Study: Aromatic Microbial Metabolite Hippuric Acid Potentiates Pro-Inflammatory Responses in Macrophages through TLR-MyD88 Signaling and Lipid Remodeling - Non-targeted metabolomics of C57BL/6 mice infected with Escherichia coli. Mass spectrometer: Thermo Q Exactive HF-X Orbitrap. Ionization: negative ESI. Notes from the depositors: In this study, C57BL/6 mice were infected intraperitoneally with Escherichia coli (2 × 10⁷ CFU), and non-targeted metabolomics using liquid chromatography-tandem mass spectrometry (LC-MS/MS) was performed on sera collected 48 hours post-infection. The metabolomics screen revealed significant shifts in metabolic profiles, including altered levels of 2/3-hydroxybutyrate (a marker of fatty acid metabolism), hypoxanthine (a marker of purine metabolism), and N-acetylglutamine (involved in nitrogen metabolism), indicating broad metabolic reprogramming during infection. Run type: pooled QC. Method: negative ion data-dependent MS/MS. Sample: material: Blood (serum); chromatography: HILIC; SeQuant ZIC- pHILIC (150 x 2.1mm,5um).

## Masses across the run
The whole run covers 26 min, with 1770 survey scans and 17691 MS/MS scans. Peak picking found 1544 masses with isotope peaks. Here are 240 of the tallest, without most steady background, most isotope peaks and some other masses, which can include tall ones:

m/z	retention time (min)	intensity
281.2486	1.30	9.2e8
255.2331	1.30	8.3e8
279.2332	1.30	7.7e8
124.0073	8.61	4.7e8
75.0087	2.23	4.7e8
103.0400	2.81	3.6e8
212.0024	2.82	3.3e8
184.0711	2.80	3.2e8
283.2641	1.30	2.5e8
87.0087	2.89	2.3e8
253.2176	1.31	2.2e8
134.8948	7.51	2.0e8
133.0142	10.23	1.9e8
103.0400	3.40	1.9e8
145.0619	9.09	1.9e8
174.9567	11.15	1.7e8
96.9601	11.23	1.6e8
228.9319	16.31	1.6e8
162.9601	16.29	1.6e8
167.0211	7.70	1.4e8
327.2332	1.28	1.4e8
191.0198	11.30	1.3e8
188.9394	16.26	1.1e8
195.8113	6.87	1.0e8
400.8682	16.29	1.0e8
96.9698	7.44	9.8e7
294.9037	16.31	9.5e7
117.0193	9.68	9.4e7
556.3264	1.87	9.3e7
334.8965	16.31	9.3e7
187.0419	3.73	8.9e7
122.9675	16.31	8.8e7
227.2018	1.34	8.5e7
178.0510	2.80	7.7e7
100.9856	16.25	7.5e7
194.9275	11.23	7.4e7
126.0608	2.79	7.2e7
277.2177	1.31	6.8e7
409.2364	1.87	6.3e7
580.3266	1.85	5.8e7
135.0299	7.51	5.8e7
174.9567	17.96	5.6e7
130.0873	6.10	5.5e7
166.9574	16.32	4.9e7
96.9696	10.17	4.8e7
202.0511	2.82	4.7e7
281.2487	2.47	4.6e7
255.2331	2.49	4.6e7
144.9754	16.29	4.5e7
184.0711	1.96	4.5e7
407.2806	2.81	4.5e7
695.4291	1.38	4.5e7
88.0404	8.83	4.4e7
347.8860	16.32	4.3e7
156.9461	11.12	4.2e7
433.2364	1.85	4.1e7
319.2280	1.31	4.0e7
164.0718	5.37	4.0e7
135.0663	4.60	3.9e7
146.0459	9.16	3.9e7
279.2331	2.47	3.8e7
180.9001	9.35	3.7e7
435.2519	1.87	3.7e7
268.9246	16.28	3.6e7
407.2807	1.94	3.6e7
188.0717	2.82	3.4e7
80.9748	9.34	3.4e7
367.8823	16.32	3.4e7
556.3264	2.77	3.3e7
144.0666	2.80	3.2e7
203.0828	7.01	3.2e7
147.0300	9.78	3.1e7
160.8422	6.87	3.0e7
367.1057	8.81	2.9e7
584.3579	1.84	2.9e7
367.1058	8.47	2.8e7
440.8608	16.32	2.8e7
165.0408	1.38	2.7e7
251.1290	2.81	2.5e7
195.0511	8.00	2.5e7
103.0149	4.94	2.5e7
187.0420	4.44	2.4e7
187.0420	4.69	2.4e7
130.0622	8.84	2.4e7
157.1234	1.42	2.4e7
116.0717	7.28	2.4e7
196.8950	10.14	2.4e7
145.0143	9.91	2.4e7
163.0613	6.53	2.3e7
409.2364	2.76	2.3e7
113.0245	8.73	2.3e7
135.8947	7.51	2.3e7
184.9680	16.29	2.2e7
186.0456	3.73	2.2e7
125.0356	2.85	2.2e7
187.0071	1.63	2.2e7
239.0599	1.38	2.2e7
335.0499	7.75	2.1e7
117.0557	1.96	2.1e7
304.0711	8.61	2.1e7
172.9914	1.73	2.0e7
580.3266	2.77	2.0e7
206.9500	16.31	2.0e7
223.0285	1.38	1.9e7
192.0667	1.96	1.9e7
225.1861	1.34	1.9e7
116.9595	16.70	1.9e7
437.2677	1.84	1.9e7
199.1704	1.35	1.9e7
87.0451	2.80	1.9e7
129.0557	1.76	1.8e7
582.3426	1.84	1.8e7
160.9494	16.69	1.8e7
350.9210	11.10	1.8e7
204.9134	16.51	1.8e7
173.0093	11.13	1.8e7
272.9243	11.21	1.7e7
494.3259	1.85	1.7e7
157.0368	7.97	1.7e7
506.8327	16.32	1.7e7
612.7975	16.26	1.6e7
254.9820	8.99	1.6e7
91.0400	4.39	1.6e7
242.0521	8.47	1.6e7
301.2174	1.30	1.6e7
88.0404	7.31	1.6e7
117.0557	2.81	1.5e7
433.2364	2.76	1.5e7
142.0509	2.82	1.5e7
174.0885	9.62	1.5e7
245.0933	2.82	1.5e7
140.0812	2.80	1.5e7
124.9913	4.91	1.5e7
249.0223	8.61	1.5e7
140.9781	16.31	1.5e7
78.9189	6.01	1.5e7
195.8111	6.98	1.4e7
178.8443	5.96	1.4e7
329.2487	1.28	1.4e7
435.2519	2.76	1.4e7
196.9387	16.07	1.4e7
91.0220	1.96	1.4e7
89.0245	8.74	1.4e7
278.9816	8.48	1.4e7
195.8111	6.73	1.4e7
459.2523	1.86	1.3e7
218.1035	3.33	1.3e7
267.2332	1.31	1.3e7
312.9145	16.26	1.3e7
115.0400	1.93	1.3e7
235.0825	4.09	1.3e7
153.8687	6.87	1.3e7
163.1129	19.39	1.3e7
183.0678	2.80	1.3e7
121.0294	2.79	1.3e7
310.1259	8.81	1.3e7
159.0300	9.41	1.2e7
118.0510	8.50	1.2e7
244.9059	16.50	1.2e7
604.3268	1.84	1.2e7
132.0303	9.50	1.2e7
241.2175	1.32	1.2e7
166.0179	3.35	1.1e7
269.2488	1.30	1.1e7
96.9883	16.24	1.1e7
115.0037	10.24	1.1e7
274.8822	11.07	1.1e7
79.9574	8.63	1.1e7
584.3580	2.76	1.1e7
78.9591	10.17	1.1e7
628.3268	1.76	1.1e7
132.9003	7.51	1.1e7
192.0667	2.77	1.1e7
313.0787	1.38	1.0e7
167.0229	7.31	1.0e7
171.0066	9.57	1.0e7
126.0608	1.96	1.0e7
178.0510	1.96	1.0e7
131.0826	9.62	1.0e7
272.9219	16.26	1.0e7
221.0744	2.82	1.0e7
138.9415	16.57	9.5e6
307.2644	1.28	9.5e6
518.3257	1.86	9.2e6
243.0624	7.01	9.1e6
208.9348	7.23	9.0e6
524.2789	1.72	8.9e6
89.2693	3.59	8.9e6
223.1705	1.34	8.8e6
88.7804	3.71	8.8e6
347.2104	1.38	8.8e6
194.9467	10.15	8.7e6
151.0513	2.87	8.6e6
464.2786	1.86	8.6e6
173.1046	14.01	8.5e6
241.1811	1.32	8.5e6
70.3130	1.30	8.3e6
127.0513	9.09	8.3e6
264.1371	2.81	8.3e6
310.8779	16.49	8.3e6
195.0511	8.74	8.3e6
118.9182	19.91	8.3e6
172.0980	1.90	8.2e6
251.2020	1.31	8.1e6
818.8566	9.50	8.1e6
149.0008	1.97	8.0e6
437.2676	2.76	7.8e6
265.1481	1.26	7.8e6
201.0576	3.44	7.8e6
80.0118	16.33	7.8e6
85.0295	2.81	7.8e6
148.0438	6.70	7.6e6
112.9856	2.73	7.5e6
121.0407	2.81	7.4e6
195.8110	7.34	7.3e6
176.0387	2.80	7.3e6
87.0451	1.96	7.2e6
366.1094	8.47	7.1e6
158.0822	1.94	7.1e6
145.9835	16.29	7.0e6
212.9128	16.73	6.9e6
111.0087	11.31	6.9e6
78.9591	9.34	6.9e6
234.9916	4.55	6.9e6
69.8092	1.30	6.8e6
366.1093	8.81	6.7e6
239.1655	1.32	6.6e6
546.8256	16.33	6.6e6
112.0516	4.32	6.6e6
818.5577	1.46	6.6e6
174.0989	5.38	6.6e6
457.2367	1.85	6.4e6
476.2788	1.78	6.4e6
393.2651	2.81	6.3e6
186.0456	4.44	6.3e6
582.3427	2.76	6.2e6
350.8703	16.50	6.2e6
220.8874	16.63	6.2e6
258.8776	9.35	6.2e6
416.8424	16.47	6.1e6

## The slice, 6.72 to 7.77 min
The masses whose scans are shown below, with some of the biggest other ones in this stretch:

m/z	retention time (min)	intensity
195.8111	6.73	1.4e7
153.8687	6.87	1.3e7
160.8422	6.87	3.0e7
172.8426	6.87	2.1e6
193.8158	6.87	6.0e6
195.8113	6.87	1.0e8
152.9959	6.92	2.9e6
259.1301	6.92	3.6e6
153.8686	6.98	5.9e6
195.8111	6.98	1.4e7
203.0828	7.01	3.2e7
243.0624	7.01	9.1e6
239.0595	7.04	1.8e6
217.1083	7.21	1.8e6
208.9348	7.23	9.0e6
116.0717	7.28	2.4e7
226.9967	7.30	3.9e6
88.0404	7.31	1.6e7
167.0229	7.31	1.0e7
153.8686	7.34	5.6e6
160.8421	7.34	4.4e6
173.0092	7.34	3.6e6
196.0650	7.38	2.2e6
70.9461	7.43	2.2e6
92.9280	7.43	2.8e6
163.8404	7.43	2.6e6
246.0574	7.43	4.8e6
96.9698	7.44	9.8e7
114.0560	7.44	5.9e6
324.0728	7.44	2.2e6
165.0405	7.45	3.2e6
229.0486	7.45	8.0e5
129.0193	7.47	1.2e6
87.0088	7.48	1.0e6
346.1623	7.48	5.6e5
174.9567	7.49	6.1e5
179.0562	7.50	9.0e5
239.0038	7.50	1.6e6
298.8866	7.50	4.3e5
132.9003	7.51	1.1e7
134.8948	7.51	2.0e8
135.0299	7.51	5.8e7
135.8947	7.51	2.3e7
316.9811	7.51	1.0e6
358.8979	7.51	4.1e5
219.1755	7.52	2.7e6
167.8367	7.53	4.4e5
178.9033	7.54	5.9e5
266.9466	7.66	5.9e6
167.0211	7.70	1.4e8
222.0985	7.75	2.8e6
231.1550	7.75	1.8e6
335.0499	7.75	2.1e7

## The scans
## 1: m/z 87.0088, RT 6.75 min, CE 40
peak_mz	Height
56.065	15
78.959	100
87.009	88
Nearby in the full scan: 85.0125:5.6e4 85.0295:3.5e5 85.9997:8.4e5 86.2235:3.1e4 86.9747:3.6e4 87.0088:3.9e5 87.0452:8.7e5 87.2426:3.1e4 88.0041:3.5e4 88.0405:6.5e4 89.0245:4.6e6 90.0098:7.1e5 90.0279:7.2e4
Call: Composition C3H3O3-; not identified further. May be an in-source fragment. The spectrum may be mixed.

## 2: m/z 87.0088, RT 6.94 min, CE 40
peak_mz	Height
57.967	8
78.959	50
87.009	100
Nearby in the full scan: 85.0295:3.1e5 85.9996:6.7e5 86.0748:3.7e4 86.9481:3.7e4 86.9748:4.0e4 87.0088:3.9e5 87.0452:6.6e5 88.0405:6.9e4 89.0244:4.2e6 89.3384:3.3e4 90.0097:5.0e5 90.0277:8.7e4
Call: Composition C3H3O3-; not identified further. May be an in-source fragment. The spectrum may be mixed.

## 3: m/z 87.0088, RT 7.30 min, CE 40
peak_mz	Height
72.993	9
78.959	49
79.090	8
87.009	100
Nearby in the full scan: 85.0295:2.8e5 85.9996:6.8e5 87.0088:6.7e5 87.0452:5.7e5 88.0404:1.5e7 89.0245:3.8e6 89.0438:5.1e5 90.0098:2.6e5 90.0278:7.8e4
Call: Ion formula probably C3H3O3-.

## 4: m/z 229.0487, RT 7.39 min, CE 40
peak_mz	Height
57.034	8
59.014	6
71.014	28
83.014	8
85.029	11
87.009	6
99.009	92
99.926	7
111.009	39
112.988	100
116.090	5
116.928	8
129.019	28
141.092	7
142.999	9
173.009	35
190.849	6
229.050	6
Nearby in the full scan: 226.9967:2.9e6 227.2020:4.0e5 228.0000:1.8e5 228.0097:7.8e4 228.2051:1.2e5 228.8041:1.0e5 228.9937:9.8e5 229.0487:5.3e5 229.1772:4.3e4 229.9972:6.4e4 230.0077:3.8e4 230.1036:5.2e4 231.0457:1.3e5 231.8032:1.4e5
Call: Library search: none. Tentative formulas, best first: C6H14O7P- 0.69. If right, neutral C6H15O7P, [M-H]-. If C6H14O7P-: fragment formulas: 129.019 C5H5O4-, 112.988 C4HO4-, 111.009 C5H3O3-, 99.009 C4H3O3-, 87.009 C3H3O3-, 85.029 C4H5O2-, 83.014 C4H3O2-, 71.014 C3H3O2-, 59.014 C2H3O2-, 57.034 C3H5O-. The spectrum may be mixed.

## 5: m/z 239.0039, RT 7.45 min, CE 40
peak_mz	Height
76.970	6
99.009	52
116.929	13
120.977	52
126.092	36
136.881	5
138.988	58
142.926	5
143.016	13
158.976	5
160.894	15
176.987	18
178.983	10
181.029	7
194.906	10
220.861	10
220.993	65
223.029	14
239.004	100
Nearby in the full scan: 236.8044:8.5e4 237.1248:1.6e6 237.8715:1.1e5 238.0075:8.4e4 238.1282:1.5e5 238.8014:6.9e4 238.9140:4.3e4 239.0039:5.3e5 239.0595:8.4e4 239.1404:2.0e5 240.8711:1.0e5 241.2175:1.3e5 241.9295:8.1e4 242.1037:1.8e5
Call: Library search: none. No confident formula. Mass differences fit H2O to 220.993, C2H4O2 to 178.983.

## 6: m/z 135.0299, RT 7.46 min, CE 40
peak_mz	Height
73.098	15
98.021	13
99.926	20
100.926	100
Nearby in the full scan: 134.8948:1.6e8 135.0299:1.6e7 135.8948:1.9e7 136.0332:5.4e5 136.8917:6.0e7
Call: Composition C4H7O5-; not identified further. Some main peaks are unassigned, so the spectrum may be mixed. The spectrum may be mixed.

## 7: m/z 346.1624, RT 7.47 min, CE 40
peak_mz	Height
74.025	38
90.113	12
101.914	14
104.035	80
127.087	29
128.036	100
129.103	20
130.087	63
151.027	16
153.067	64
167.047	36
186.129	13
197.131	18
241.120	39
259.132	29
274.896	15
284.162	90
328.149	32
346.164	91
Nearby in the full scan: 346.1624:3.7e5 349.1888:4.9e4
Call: Ion C14H24N3O7-, likely [M-H]- of C14H25N3O7; structure open. Confidence 0.99. Class: Polypeptides.
Peak formulas, by exact mass:
- 74.025 = C2H4NO2-
- 104.035 = C3H6NO3-
- 127.087 = C6H11N2O-
- 128.036 = C5H6NO3-
- 129.103 = C6H13N2O-
- 130.087 = C6H12NO2-
- 151.027 = C7H5NO3-•
- 153.067 = C7H9N2O2-
- 167.047 = C7H7N2O3-
- 186.129 = C13H16N-
- 241.120 = C11H17N2O4-
- 284.162 = C13H22N3O4-
- 346.164 = C14H24N3O7- (precursor)
Candidates for C14H25N3O7 [M-H]-, with the chance of each:
- Leu-Glu-Ser, CC(C)CC(N)C(=O)NC(CCC(=O)O)C(=O)NC(CO)C(=O)O, p=5%
- Ile-Glu-Ser, CCC(C)C(N)C(=O)NC(CCC(=O)O)C(=O)NC(CO)C(=O)O, p=5%
- not listed, p=90%

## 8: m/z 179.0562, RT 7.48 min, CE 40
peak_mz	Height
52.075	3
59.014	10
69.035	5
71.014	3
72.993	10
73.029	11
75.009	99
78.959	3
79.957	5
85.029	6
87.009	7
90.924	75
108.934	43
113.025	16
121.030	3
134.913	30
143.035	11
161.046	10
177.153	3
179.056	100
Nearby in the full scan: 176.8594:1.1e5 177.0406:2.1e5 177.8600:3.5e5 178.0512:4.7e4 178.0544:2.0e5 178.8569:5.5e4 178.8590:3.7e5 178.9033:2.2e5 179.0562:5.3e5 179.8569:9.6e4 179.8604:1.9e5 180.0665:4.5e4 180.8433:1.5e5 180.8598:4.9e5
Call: Ion C6H11O6-, likely [M-H]- of C6H12O6; structure open. Confidence 0.99.
Peak formulas, by exact mass:
- 59.014 = C2H3O2-
- 69.035 = C4H5O-
- 72.993 = C2HO3-
- 73.029 = C3H5O2-
- 75.009 = C2H3O3-
- 85.029 = C4H5O2-
- 87.009 = C3H3O3-
- 113.025 = C5H5O3-
- 143.035 = C6H7O4-
- 161.046 = C6H9O5-
- 179.056 = C6H11O6- (precursor)

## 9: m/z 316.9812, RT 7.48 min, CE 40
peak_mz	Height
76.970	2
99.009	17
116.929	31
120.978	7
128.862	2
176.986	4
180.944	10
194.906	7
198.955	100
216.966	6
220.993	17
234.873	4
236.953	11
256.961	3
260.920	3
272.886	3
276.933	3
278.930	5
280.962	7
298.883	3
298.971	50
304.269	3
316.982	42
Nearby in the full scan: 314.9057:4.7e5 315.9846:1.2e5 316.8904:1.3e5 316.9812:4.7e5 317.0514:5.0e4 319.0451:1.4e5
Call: Reads as inorganic or metal-containing ion. Confidence 0.80.

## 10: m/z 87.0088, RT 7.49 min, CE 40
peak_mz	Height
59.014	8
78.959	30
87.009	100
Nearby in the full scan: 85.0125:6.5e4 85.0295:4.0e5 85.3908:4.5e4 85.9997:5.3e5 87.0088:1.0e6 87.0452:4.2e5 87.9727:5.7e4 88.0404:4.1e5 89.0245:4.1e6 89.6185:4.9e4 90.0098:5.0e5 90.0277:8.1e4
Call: Composition C3H3O3-; not identified further. May be an in-source fragment.

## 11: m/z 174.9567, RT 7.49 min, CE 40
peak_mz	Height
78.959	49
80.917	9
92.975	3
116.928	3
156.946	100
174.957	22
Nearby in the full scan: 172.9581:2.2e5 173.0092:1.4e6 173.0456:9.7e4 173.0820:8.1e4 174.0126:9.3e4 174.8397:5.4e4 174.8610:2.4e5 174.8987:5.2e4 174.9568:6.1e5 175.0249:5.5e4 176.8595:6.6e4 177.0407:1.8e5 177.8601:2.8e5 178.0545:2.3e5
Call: Likely Medronic acid, O=P(O)(O)CP(=O)(O)O (CH6O6P2, [M-H]-). Confidence 0.79. Class: Organic phosphonic acids and derivatives.
Peak formulas, by exact mass:
- 78.959 = O3P- metaphosphate
- 156.946 = CH3O5P2-
- 174.957 = CH5O6P2- (precursor)
Candidates for CH6O6P2 [M-H]-, with the chance of each:
- Medronic acid, O=P(O)(O)CP(=O)(O)O, p=79%
- [hydroxy(hydroxymethyl)phosphoryl]phosphonic acid, O=P(O)(O)P(=O)(O)CO, p=5%
- not listed, p=16%

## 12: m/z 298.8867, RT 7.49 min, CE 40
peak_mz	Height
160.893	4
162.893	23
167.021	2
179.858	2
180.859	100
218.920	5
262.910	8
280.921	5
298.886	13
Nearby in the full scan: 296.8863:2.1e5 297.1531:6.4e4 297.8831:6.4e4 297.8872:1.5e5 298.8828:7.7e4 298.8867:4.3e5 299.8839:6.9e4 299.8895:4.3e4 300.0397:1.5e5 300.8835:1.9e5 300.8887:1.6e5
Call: Reads as inorganic or metal-containing ion. Confidence 0.80.

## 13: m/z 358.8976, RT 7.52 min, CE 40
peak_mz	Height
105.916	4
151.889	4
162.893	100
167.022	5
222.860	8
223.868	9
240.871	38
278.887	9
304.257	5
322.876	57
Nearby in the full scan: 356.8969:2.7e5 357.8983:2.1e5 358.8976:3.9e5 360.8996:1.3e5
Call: Reads as inorganic or metal-containing ion. Confidence 0.80.

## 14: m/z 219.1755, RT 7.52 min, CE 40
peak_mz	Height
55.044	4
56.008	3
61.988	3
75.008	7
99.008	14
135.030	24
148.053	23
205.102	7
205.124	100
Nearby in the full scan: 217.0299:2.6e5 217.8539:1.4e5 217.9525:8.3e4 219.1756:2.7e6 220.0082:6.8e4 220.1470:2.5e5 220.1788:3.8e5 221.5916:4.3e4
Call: Ion formula probably C15H23O-. This scan alone may not settle the call. Some main peaks are unassigned, so the spectrum may be mixed.

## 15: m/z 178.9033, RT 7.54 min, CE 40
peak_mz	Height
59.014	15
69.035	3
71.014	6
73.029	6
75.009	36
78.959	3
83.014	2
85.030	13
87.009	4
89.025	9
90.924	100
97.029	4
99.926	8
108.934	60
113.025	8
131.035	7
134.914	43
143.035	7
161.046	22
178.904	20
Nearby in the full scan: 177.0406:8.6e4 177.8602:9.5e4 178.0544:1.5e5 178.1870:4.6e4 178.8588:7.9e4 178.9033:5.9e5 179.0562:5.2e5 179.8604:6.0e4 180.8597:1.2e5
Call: Reads as inorganic or metal-containing ion. This scan alone may not settle the call. Confidence 0.78. The spectrum may be mixed.

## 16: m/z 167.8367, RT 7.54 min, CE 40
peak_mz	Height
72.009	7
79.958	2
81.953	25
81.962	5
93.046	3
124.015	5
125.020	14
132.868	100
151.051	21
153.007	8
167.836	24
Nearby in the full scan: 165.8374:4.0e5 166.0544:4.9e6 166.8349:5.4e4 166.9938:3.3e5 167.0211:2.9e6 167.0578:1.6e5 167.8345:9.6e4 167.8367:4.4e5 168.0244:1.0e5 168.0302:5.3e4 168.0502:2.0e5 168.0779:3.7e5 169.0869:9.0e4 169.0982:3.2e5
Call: Reads as inorganic or metal-containing ion. Confidence 0.80. The spectrum may be mixed.

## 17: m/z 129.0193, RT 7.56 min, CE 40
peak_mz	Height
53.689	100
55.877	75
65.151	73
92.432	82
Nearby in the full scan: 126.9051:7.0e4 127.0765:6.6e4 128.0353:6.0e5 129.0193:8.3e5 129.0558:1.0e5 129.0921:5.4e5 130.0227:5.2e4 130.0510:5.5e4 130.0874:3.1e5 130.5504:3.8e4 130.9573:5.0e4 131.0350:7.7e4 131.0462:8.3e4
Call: Ion formula probably C5H5O4-. May be an in-source fragment.

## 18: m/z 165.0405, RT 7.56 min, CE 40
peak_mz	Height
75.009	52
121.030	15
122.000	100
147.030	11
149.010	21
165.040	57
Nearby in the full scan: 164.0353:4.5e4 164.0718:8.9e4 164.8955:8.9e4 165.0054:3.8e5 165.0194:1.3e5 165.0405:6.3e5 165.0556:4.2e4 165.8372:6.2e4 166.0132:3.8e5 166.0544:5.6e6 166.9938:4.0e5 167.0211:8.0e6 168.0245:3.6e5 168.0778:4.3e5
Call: Composition C5H9O6-; not identified further. The spectrum may be mixed.

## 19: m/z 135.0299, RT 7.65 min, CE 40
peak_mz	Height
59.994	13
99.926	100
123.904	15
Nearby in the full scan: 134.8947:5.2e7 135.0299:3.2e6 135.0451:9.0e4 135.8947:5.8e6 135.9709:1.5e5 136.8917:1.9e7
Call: Ion formula probably C4H7O5-. The spectrum may be mixed.

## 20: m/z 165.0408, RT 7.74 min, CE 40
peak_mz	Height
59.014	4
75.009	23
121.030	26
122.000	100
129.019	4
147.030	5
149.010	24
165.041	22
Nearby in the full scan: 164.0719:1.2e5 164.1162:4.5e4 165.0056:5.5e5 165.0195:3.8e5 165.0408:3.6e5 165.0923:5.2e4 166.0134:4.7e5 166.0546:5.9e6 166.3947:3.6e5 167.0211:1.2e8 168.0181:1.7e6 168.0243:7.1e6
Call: Composition C5H9O6-; not identified further. The spectrum may be mixed.

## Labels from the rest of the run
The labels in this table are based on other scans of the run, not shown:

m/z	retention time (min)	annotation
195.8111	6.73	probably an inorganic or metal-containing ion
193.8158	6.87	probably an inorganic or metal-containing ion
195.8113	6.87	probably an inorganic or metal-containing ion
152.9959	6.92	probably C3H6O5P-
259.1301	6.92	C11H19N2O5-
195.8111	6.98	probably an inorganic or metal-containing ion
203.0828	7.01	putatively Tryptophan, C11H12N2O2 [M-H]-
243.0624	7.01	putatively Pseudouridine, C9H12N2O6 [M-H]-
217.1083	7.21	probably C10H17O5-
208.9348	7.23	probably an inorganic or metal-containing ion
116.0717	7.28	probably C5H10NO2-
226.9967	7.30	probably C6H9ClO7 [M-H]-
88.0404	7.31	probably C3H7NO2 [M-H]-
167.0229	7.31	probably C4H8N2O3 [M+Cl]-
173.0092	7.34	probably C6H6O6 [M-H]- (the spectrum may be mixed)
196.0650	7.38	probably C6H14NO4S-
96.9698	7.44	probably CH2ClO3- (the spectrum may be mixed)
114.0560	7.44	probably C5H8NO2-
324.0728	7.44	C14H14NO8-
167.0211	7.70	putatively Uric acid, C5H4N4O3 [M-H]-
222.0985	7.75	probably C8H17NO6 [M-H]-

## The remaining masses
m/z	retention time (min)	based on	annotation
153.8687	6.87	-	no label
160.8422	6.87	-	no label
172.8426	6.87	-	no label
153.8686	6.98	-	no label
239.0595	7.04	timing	probably [M+Cl]- of the molecule that gives 203.0828 (putatively Tryptophan)
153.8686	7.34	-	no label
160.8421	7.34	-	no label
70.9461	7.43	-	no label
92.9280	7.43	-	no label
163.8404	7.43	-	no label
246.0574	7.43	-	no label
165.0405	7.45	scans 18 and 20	probably C5H9O6- (the spectrum may be mixed)
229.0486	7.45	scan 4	no label
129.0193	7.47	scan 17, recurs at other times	tentatively C5H5O4- (perhaps background, or a peak's tail)
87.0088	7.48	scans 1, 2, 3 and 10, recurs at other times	probably C3H3O3- (the spectrum may be mixed) (perhaps background, or a peak's tail)
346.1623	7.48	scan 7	probably C14H25N3O7 [M-H]-
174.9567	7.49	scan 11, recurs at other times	likely Medronic acid, CH6O6P2 [M-H]- (perhaps background, or a peak's tail)
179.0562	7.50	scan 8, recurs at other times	probably C6H12O6 [M-H]- (perhaps background, or a peak's tail)
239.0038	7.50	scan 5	no label
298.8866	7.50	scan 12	probably an inorganic or metal-containing ion
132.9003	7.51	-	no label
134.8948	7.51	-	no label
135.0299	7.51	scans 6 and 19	probably C4H7O5- (the spectrum may be mixed)
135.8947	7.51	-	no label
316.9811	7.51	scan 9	probably an inorganic or metal-containing ion
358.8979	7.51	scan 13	probably an inorganic or metal-containing ion
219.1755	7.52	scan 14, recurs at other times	tentatively C15H23O- (the spectrum may be mixed) (perhaps background, or a peak's tail)
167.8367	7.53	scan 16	probably an inorganic or metal-containing ion
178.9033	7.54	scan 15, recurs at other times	probably an inorganic or metal-containing ion (perhaps background, or a peak's tail)
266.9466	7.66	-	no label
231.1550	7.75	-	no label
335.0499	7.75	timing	probably [2M-H]- of the molecule that gives 167.0211 (putatively Uric acid)

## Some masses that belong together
- At 7.01 min, 2 masses probably come from one molecule, putatively Tryptophan (C11H12N2O2): 203.0828 [M-H]- and 239.0595 [M+Cl]-.
- At 7.70 min, 2 masses probably come from one molecule, putatively Uric acid (C5H4N4O3): 167.0211 [M-H]- and 335.0499 [2M-H]-.